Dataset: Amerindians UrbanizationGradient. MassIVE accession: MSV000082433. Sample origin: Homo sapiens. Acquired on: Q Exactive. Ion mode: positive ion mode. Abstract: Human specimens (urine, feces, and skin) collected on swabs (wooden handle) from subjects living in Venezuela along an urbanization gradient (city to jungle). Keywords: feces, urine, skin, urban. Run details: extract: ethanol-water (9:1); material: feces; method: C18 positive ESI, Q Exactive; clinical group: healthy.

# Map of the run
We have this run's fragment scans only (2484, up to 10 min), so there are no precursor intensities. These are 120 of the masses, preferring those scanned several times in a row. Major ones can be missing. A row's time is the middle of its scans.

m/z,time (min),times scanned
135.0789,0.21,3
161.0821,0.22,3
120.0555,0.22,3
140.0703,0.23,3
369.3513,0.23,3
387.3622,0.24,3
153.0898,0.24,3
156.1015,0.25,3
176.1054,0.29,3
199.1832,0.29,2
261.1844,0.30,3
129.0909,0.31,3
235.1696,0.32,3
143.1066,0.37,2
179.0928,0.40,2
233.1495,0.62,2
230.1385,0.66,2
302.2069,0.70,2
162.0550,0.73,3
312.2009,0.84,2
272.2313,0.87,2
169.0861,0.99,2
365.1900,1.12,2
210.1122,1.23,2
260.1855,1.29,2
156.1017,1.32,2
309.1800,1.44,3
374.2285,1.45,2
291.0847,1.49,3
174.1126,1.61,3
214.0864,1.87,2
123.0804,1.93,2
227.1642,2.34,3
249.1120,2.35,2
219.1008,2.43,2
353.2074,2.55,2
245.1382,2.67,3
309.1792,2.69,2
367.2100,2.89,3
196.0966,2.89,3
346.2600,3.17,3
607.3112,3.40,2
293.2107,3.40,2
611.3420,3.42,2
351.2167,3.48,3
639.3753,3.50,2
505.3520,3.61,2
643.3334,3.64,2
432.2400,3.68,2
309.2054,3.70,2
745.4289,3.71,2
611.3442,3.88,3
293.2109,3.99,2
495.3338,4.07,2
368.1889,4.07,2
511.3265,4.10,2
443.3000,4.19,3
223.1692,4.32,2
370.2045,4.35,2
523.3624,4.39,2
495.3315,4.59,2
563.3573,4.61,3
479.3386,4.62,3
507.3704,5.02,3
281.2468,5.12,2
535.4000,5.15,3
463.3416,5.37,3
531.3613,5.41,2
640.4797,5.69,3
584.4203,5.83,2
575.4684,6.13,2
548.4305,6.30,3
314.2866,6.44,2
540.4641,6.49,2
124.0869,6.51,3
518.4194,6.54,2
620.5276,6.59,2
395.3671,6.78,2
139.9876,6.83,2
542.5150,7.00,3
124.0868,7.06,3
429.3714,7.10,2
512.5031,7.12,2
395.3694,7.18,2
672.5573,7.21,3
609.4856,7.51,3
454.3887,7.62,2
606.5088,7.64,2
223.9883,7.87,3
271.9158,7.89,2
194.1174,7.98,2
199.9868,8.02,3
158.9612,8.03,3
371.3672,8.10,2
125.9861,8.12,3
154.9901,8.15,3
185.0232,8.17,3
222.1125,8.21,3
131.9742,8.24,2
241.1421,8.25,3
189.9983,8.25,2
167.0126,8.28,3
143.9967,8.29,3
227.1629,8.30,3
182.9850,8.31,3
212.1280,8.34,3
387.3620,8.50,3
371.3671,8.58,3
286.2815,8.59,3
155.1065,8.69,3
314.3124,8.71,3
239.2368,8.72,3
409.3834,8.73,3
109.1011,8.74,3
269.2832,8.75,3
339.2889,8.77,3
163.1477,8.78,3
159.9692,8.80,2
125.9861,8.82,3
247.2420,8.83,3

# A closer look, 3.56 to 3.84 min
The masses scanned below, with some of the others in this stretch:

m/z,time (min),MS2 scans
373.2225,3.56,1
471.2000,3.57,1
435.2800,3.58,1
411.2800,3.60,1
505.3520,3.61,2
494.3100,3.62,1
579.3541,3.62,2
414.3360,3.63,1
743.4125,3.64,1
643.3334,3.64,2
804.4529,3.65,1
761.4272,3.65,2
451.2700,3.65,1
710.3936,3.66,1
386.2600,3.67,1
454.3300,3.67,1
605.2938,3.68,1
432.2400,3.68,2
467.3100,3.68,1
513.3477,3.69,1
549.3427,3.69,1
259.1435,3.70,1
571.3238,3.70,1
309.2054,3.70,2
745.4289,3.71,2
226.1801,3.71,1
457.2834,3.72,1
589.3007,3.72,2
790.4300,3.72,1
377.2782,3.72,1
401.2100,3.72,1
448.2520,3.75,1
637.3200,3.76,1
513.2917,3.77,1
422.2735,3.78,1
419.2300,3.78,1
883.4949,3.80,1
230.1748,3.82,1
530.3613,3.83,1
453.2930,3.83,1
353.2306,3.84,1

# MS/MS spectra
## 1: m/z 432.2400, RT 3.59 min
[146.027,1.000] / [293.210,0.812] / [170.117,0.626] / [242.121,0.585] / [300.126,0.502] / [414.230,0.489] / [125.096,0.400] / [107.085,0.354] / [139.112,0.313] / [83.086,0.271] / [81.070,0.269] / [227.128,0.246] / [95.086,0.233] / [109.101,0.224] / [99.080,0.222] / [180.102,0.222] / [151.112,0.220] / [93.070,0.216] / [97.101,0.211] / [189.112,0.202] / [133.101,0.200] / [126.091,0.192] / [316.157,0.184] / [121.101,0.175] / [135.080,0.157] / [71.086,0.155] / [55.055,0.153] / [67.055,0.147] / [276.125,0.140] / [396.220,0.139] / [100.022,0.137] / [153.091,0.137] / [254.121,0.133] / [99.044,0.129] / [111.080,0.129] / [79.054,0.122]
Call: Tentative composition C21H38NO6S+.
Fragment ions: 55.055: C4H7+ | 67.055: C5H7+ | 71.086: C5H11+ | 79.054: C6H7+ | 81.070: C6H9+ | 83.086: C6H11+ | 93.070: C7H9+ | 95.086: C7H11+ | 97.101: C7H13+ | 99.044: C5H7O2+ | 99.080: C6H11O+ | 100.022: C4H6NS+ | 107.085: C8H11+ | 109.101: C8H13+ | 111.080: C7H11O+ | 125.096: C8H13O+ | 126.091: C7H12NO+ | 135.080: C9H11O+ | 139.112: C9H15O+ | 146.027: C5H8NO2S+ | 151.112: C10H15O+ | 153.091: C9H13O2+ | 170.117: C9H16NO2+ | 180.102: C10H14NO2+ | 189.112: C9H17O4+ | 227.128: C12H19O4+ | 242.121: C12H20NO2S+ (C9H18O4 lost) | 254.121: C13H20NO2S+ (C8H18O4 lost) | 276.125: C12H22NO4S+ (C9H16O2 lost) | 293.210: C18H29O3+ (C3H9NO3S lost) | 300.126: C14H22NO4S+ (C7H16O2 lost) | 316.157: C15H26NO4S+ (C6H12O2 lost) | 396.220: C21H34NO4S+ (2 H2O lost) | 414.230: C21H36NO5S+ (H2O lost)

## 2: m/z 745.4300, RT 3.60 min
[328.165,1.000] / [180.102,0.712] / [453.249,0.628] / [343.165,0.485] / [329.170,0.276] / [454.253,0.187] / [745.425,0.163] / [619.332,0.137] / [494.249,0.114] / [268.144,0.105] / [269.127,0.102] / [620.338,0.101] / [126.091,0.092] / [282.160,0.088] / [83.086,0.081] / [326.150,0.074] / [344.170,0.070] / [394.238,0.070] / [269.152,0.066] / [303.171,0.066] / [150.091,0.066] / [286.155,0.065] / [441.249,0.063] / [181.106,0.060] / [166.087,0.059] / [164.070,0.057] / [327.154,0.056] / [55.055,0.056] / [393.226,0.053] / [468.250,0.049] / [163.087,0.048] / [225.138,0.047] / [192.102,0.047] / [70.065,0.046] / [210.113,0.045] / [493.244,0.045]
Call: Small ions: 83.086 C6H11+, 55.055 C4H7+.

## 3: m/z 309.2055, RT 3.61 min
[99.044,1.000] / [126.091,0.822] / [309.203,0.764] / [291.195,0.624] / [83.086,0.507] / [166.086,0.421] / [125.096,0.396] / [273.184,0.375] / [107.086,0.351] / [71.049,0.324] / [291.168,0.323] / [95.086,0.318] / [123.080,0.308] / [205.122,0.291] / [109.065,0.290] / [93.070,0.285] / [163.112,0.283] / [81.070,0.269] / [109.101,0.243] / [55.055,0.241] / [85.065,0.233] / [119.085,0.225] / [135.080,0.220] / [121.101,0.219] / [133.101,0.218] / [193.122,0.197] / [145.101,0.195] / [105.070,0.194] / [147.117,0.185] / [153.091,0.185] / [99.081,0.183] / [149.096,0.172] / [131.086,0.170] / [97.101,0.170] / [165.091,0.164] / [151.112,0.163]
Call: Precursor loses H2O to 291.195, 2 H2O to 273.184. Small ions: 147.117 C11H15+, 145.101 C11H13+, 131.086 C10H11+, 119.085 C9H11+, 109.101 C8H13+, 107.086 C8H11+, 105.070 C8H9+, 97.101 C7H13+, 95.086 C7H11+, 93.070 C7H9+, 83.086 C6H11+, 81.070 C6H9+, 55.055 C4H7+.

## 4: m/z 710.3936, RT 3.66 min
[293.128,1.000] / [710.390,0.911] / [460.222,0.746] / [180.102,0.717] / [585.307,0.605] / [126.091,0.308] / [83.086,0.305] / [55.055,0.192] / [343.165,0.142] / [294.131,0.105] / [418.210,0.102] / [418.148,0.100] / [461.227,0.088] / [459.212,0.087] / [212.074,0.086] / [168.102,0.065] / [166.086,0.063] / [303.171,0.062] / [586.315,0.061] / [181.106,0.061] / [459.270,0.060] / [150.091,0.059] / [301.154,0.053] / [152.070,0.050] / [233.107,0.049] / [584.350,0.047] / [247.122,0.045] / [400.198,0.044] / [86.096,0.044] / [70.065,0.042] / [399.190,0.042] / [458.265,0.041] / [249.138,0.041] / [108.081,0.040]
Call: Small ions: 83.086 C6H11+, 55.055 C4H7+.

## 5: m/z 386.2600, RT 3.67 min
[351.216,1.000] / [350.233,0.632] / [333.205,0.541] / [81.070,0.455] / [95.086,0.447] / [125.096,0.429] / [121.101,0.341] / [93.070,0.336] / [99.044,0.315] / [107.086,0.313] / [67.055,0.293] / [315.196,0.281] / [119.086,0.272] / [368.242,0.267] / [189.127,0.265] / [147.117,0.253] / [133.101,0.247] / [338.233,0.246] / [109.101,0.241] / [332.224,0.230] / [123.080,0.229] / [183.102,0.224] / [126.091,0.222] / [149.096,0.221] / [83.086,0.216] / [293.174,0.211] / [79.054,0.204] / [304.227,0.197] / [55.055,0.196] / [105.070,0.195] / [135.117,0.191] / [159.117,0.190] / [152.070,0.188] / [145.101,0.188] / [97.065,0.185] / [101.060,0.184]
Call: Small ions: 159.117 C12H15+, 147.117 C11H15+, 145.101 C11H13+, 119.086 C9H11+, 109.101 C8H13+, 107.086 C8H11+, 105.070 C8H9+, 95.086 C7H11+, 93.070 C7H9+, 83.086 C6H11+, 81.070 C6H9+, 79.054 C6H7+, 67.055 C5H7+, 55.055 C4H7+.

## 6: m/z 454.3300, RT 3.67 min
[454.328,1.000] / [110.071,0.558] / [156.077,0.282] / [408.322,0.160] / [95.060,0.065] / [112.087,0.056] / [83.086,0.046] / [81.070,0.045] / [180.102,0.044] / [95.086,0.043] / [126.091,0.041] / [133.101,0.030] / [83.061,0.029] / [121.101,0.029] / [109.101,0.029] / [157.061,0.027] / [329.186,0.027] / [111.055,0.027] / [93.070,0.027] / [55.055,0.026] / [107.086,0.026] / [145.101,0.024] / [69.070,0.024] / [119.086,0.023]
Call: Tentative composition C27H45NNaO3+. Another ion of the same compound would help confirm this.
Fragment ions: 55.055: C4H7+ | 69.070: C5H9+ | 81.070: C6H9+ | 83.086: C6H11+ | 93.070: C7H9+ | 95.086: C7H11+ | 107.086: C8H11+ | 109.101: C8H13+ | 119.086: C9H11+ | 126.091: C7H12NO+ | 145.101: C11H13+ | 180.102: C10H14NO2+ | 408.322: C26H43NNaO+ (CH2O2 lost) | 454.328: C27H45NNaO3+ (precursor)

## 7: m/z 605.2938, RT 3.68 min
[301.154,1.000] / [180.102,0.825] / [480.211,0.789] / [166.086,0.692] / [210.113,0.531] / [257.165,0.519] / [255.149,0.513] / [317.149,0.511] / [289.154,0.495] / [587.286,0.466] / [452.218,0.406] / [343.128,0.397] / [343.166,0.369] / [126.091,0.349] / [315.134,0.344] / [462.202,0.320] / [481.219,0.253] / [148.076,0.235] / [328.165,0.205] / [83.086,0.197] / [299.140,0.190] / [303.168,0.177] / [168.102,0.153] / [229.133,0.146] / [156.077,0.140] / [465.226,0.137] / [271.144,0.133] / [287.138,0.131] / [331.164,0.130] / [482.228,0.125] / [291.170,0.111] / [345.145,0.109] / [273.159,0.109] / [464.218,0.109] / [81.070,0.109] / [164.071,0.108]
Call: Tentative composition C33H41N4O7+. Class: Tetrapyrroles and derivatives.
Fragment ions: 81.070: C6H9+ | 83.086: C6H11+ | 126.091: C7H12NO+ | 148.076: C9H10NO+ | 156.077: C6H10N3O2+ | 164.071: C9H10NO2+ | 166.086: C9H12NO2+ | 168.102: C9H14NO2+ | 180.102: C10H14NO2+ | 210.113: C11H16NO3+ | 229.133: C14H17N2O+ | 255.149: C16H19N2O+ | 257.165: C16H21N2O+ | 271.144: C16H19N2O2+ | 273.159: C16H21N2O2+ | 287.138: C16H19N2O3+ | 289.154: C16H21N2O3+ | 291.170: C16H23N2O3+ | 299.140: C17H19N2O3+ | 301.154: C17H21N2O3+ | 315.134: C17H19N2O4+ | 317.149: C17H21N2O4+ | 328.165: C18H22N3O3+ | 331.164: C18H23N2O4+ | 343.128: C18H19N2O5+ | 343.166: C19H23N2O4+ | 345.145: C18H21N2O5+ | 452.218: C25H30N3O5+ (C8H11NO2 lost) | 462.202: C26H28N3O5+ (C7H13NO2 lost) | 464.218: C26H30N3O5+ (C7H11NO2 lost) | 465.226: C28H33O6+ (C5H8N4O lost) | 480.211: C26H30N3O6+ (C7H11NO lost) | 481.219: C28H33O7+ (C5H8N4 lost) | 482.228: C26H32N3O6+ (C7H9NO lost) | 587.286: C33H39N4O6+ (H2O lost)

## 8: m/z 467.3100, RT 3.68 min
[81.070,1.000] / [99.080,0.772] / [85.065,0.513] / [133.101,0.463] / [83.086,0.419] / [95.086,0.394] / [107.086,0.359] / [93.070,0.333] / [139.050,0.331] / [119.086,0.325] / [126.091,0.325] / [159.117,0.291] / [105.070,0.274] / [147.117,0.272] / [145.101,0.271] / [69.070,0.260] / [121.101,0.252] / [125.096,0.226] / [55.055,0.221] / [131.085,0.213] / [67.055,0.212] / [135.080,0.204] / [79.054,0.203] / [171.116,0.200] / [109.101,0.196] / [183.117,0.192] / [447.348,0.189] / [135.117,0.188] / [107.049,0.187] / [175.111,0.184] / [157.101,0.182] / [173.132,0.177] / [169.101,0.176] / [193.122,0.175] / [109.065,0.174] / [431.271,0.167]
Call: Small ions: 173.132 C13H17+, 169.101 C13H13+, 159.117 C12H15+, 157.101 C12H13+, 147.117 C11H15+, 145.101 C11H13+, 131.085 C10H11+, 119.086 C9H11+, 109.101 C8H13+, 107.086 C8H11+, 105.070 C8H9+, 95.086 C7H11+, 93.070 C7H9+, 83.086 C6H11+, 81.070 C6H9+, 79.054 C6H7+, 69.070 C5H9+, 67.055 C5H7+, 55.055 C4H7+. Formula candidates: C25H43N2O6+ 0.18. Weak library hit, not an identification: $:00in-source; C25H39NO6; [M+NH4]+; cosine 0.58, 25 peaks.

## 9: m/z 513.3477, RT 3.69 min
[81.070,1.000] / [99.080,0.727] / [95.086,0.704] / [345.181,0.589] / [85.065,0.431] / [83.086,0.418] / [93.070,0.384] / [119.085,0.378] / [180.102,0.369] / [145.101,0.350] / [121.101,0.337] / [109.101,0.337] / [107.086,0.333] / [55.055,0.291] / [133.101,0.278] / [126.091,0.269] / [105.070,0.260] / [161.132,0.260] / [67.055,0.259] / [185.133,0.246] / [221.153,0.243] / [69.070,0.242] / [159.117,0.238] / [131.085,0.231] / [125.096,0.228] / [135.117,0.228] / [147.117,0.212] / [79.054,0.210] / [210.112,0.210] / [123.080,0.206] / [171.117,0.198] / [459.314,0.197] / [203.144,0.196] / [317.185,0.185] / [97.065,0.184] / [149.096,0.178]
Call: Precursor loses 3 H2O to 459.314. Small ions: 171.117 C13H15+, 161.132 C12H17+, 159.117 C12H15+, 147.117 C11H15+, 145.101 C11H13+, 131.085 C10H11+, 119.085 C9H11+, 109.101 C8H13+, 107.086 C8H11+, 105.070 C8H9+, 95.086 C7H11+, 93.070 C7H9+, 83.086 C6H11+, 81.070 C6H9+, 79.054 C6H7+, 69.070 C5H9+, 67.055 C5H7+, 55.055 C4H7+. Formula candidates: C34H45N2O2+ 0.10.

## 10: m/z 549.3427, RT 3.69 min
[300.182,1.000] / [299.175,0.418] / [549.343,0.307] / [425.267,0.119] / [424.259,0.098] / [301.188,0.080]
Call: Tentative composition C32H45N4O4+. Another ion of the same compound would help confirm this.
Fragment ions: 299.175: C18H23N2O2+ | 300.182: C18H24N2O2+• | 424.259: C25H34N3O3+ (C7H11NO lost) | 425.267: C27H37O4+ (C5H8N4 lost) | 549.343: C32H45N4O4+ (precursor)

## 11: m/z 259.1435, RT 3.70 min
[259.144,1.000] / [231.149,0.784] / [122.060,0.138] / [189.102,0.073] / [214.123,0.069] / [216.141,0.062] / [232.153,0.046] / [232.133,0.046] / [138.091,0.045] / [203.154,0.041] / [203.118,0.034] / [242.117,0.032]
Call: Composition C15H19N2O2+; not identified further.
Fragment ions: 122.060: C7H8NO+ (C8H11NO lost) | 138.091: C8H12NO+ (C7H7NO lost) | 189.102: C11H13N2O+ (C4H6O lost) | 203.118: C12H15N2O+ (C3H4O lost) | 203.154: C13H19N2+ (C2O2 lost) | 214.123: C14H16NO+ (CH3NO lost) | 231.149: C14H19N2O+ (CO lost) | 232.133: C14H18NO2+ (HCN lost) | 242.117: C15H16NO2+ (NH3 lost) | 259.144: C15H19N2O2+ (precursor)

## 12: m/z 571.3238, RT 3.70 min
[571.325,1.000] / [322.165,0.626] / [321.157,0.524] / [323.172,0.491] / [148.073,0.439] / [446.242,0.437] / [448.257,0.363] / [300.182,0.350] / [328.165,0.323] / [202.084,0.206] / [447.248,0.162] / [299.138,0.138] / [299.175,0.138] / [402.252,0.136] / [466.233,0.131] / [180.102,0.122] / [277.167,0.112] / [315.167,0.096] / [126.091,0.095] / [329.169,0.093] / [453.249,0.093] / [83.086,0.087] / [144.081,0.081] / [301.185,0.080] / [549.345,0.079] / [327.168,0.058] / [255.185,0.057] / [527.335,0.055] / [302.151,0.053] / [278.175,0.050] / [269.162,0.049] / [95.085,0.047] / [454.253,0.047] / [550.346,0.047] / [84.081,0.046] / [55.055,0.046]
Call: Tentative composition C32H44N4NaO4+.
Fragment ions: 55.055: C4H7+ | 83.086: C6H11+ | 84.081: C5H10N+ | 95.085: C7H11+ | 126.091: C7H12NO+ | 144.081: C10H10N+ | 148.073: C7H11NNaO+ | 180.102: C10H14NO2+ | 255.185: C17H23N2+ | 315.167: C16H24N2NaO3+ | 327.168: C17H24N2NaO3+ | 454.253: C29H32N3O2+ | 466.233: C29H33NNaO3+ (C3H11N3O lost) | 527.335: C31H44N4NaO2+ (CO2 lost) | 571.325: C32H44N4NaO4+ (precursor)

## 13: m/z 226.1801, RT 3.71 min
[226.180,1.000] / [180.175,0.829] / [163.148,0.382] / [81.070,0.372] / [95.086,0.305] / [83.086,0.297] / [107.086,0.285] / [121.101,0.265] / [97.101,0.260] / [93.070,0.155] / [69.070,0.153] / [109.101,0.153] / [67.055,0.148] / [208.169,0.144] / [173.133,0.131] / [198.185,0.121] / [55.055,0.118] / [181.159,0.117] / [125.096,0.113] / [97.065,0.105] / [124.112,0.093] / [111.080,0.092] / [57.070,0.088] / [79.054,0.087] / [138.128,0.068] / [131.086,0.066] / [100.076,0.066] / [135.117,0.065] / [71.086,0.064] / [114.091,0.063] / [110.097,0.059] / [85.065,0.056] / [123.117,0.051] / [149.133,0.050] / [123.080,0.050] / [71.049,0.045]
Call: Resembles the [M+H-H2O]+ spectrum of FA 13:1;O2 (m/z 227.1642); the precursor differs by +HN -O. 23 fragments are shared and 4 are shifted. That gives C13H24NO2+. Likely change: O replaced by NH (such as acid to amide). The link is tentative.
Fragment ions: 55.055: C4H7+ (C9H17NO2 lost) | 57.070: C4H9+ (C9H15NO2 lost) | 67.055: C5H7+ (C8H17NO2 lost) | 69.070: C5H9+ (C8H15NO2 lost) | 71.049: C4H7O+ (C9H17NO lost) | 71.086: C5H11+ (C8H13NO2 lost) | 79.054: C6H7+ (C7H17NO2 lost) | 81.070: C6H9+ (C7H15NO2 lost) | 83.086: C6H11+ (C7H13NO2 lost) | 85.065: C5H9O+ (C8H15NO lost) | 93.070: C7H9+ (C6H15NO2 lost) | 95.086: C7H11+ (C6H13NO2 lost) | 97.065: C6H9O+ (C7H15NO lost) | 97.101: C7H13+ (C6H11NO2 lost) | 100.076: C5H10NO+ (C8H14O lost) | 107.086: C8H11+ (C5H13NO2 lost) | 109.101: C8H13+ (C5H11NO2 lost) | 110.097: C7H12N+ (C6H12O2 lost) | 111.080: C7H11O+ (C6H13NO lost) | 114.091: C6H12NO+ (C7H12O lost) | 123.117: C9H15+ (C4H9NO2 lost) | 124.112: C8H14N+ (C5H10O2 lost) | 125.096: C8H13O+ (C5H11NO lost) | 138.128: C9H16N+ (C4H8O2 lost) | 163.148: C12H19+ (CH5NO2 lost) | 180.175: C12H22N+ (CH2O2 lost) | 181.159: C12H21O+ (CH3NO lost) | 226.180: C13H24NO2+ (precursor)

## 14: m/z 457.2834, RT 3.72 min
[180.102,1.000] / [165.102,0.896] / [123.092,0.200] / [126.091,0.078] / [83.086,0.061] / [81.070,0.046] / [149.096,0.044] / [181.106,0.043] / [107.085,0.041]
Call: Tentative composition C25H37N4O4+.
Fragment ions: 81.070: C6H9+ | 83.086: C6H11+ | 107.085: C8H11+ | 123.092: C7H11N2+ | 126.091: C7H12NO+ | 149.096: C10H13O+ | 165.102: C9H13N2O+ | 180.102: C10H14NO2+

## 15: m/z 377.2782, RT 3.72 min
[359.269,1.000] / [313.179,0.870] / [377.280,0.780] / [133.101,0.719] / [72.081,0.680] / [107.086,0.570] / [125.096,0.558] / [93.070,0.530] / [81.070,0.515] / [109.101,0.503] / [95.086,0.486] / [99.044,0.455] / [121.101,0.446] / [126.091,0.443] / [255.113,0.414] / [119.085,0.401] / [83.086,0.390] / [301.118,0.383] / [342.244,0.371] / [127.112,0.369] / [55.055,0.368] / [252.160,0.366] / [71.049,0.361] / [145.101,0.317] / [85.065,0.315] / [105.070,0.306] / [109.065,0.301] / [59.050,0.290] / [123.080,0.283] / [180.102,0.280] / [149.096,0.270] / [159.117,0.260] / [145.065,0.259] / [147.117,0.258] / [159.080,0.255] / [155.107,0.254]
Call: Tentative composition C22H37N2O3+. A better scan would help confirm this.
Fragment ions: 55.055: C4H7+ | 59.050: C3H7O+ | 71.049: C4H7O+ | 72.081: C4H10N+ | 81.070: C6H9+ | 83.086: C6H11+ | 85.065: C5H9O+ | 93.070: C7H9+ | 95.086: C7H11+ | 99.044: C5H7O2+ | 105.070: C8H9+ | 107.086: C8H11+ | 109.065: C7H9O+ | 109.101: C8H13+ | 119.085: C9H11+ | 123.080: C8H11O+ | 125.096: C8H13O+ | 126.091: C7H12NO+ | 127.112: C8H15O+ | 145.065: C10H9O+ | 145.101: C11H13+ | 147.117: C11H15+ | 149.096: C10H13O+ | 155.107: C9H15O2+ | 159.080: C11H11O+ | 159.117: C12H15+ | 180.102: C10H14NO2+ (C12H23NO lost) | 252.160: C14H22NO3+ (C8H15N lost) | 342.244: C22H32NO2+ (H2O + NH3 lost) | 359.269: C22H35N2O2+ (H2O lost) | 377.280: C22H37N2O3+ (precursor)

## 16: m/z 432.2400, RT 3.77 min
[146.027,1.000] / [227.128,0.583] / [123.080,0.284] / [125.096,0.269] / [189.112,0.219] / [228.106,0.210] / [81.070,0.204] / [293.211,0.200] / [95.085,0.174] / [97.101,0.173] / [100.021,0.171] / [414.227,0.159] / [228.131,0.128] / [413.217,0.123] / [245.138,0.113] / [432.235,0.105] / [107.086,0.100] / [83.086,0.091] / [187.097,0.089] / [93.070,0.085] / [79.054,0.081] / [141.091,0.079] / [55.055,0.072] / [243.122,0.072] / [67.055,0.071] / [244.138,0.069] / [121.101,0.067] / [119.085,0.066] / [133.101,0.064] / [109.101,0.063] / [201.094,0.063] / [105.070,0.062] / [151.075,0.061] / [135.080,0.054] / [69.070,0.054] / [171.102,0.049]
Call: Ion C21H38NO6S+, likely [M+H]+ of C21H37NO6S; structure open. A better scan would help confirm this.
Fragment ions: 55.055: C4H7+ | 67.055: C5H7+ | 69.070: C5H9+ | 79.054: C6H7+ | 81.070: C6H9+ | 83.086: C6H11+ | 93.070: C7H9+ | 95.085: C7H11+ | 97.101: C7H13+ | 100.021: C4H6NS+ | 105.070: C8H9+ | 107.086: C8H11+ | 109.101: C8H13+ | 119.085: C9H11+ | 123.080: C8H11O+ | 125.096: C8H13O+ | 135.080: C9H11O+ | 141.091: C8H13O2+ | 146.027: C5H8NO2S+ | 151.075: C9H11O2+ | 171.102: C9H15O3+ | 187.097: C9H15O4+ | 189.112: C9H17O4+ | 201.094: C10H17O2S+ | 227.128: C12H19O4+ | 228.106: C11H18NO2S+ | 243.122: C12H19O5+ (C9H19NOS lost) | 244.138: C12H22NO2S+ (C9H16O4 lost) | 245.138: C12H21O5+ (C9H17NOS lost) | 293.211: C18H29O3+ (C3H9NO3S lost)

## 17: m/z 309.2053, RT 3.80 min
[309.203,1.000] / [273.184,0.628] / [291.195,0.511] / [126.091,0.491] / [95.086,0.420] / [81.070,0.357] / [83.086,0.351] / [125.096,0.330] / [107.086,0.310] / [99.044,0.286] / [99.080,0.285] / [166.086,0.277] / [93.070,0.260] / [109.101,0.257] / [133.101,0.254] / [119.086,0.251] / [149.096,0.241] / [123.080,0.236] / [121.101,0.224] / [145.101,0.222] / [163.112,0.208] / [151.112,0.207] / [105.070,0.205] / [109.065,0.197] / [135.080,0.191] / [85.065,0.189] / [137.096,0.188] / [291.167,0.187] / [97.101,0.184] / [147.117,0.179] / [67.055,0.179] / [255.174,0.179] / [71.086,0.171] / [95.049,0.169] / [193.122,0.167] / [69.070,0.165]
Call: Precursor loses H2O to 291.195, 2 H2O to 273.184, 3 H2O to 255.174. Small ions: 147.117 C11H15+, 145.101 C11H13+, 119.086 C9H11+, 109.101 C8H13+, 107.086 C8H11+, 105.070 C8H9+, 97.101 C7H13+, 95.086 C7H11+, 93.070 C7H9+, 83.086 C6H11+, 81.070 C6H9+, 71.086 C5H11+, 69.070 C5H9+, 67.055 C5H7+.

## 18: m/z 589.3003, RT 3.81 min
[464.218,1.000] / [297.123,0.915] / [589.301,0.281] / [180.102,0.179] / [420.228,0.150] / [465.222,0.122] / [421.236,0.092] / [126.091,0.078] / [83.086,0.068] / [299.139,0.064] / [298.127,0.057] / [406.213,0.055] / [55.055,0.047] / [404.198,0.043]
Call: Ion C33H41N4O6+, likely [M+H]+ of C33H40N4O6; structure open. Class: Tetrapyrroles and derivatives.
Fragment ions: 55.055: C4H7+ | 83.086: C6H11+ | 126.091: C7H12NO+ | 180.102: C10H14NO2+ | 297.123: C17H17N2O3+ | 299.139: C17H19N2O3+ | 404.198: C24H26N3O3+ (C9H15NO3 lost) | 406.213: C24H28N3O3+ (C9H13NO3 lost) | 420.228: C25H30N3O3+ (C8H11NO3 lost) | 464.218: C26H30N3O5+ (C7H11NO lost) | 589.301: C33H41N4O6+ (precursor)

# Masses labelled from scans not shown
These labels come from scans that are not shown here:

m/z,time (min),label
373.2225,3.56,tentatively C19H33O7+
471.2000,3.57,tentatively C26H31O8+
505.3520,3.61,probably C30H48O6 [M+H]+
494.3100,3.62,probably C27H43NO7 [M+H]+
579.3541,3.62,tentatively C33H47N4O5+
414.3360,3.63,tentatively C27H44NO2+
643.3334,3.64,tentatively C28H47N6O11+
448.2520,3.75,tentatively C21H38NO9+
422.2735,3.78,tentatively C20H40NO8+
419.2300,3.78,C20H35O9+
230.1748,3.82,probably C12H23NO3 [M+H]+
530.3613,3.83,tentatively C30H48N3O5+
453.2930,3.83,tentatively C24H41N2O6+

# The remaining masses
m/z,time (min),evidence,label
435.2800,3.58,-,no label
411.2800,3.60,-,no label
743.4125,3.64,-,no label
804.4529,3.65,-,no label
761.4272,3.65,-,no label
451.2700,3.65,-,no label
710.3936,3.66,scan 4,no label
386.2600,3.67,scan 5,no label
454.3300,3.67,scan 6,tentatively C27H45NNaO3+
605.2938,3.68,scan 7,tentatively C33H41N4O7+
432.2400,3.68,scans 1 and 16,probably C21H37NO6S [M+H]+
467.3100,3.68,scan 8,no label
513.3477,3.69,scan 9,no label
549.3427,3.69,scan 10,tentatively C32H45N4O4+
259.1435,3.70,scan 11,C15H19N2O2+
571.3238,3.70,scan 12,tentatively C32H44N4NaO4+
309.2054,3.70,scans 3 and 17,no label
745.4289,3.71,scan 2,no label
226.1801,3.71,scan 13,C13H24NO2+
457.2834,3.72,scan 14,tentatively C25H37N4O4+
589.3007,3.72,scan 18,probably C33H40N4O6 [M+H]+
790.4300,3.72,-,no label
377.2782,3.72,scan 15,tentatively C22H37N2O3+
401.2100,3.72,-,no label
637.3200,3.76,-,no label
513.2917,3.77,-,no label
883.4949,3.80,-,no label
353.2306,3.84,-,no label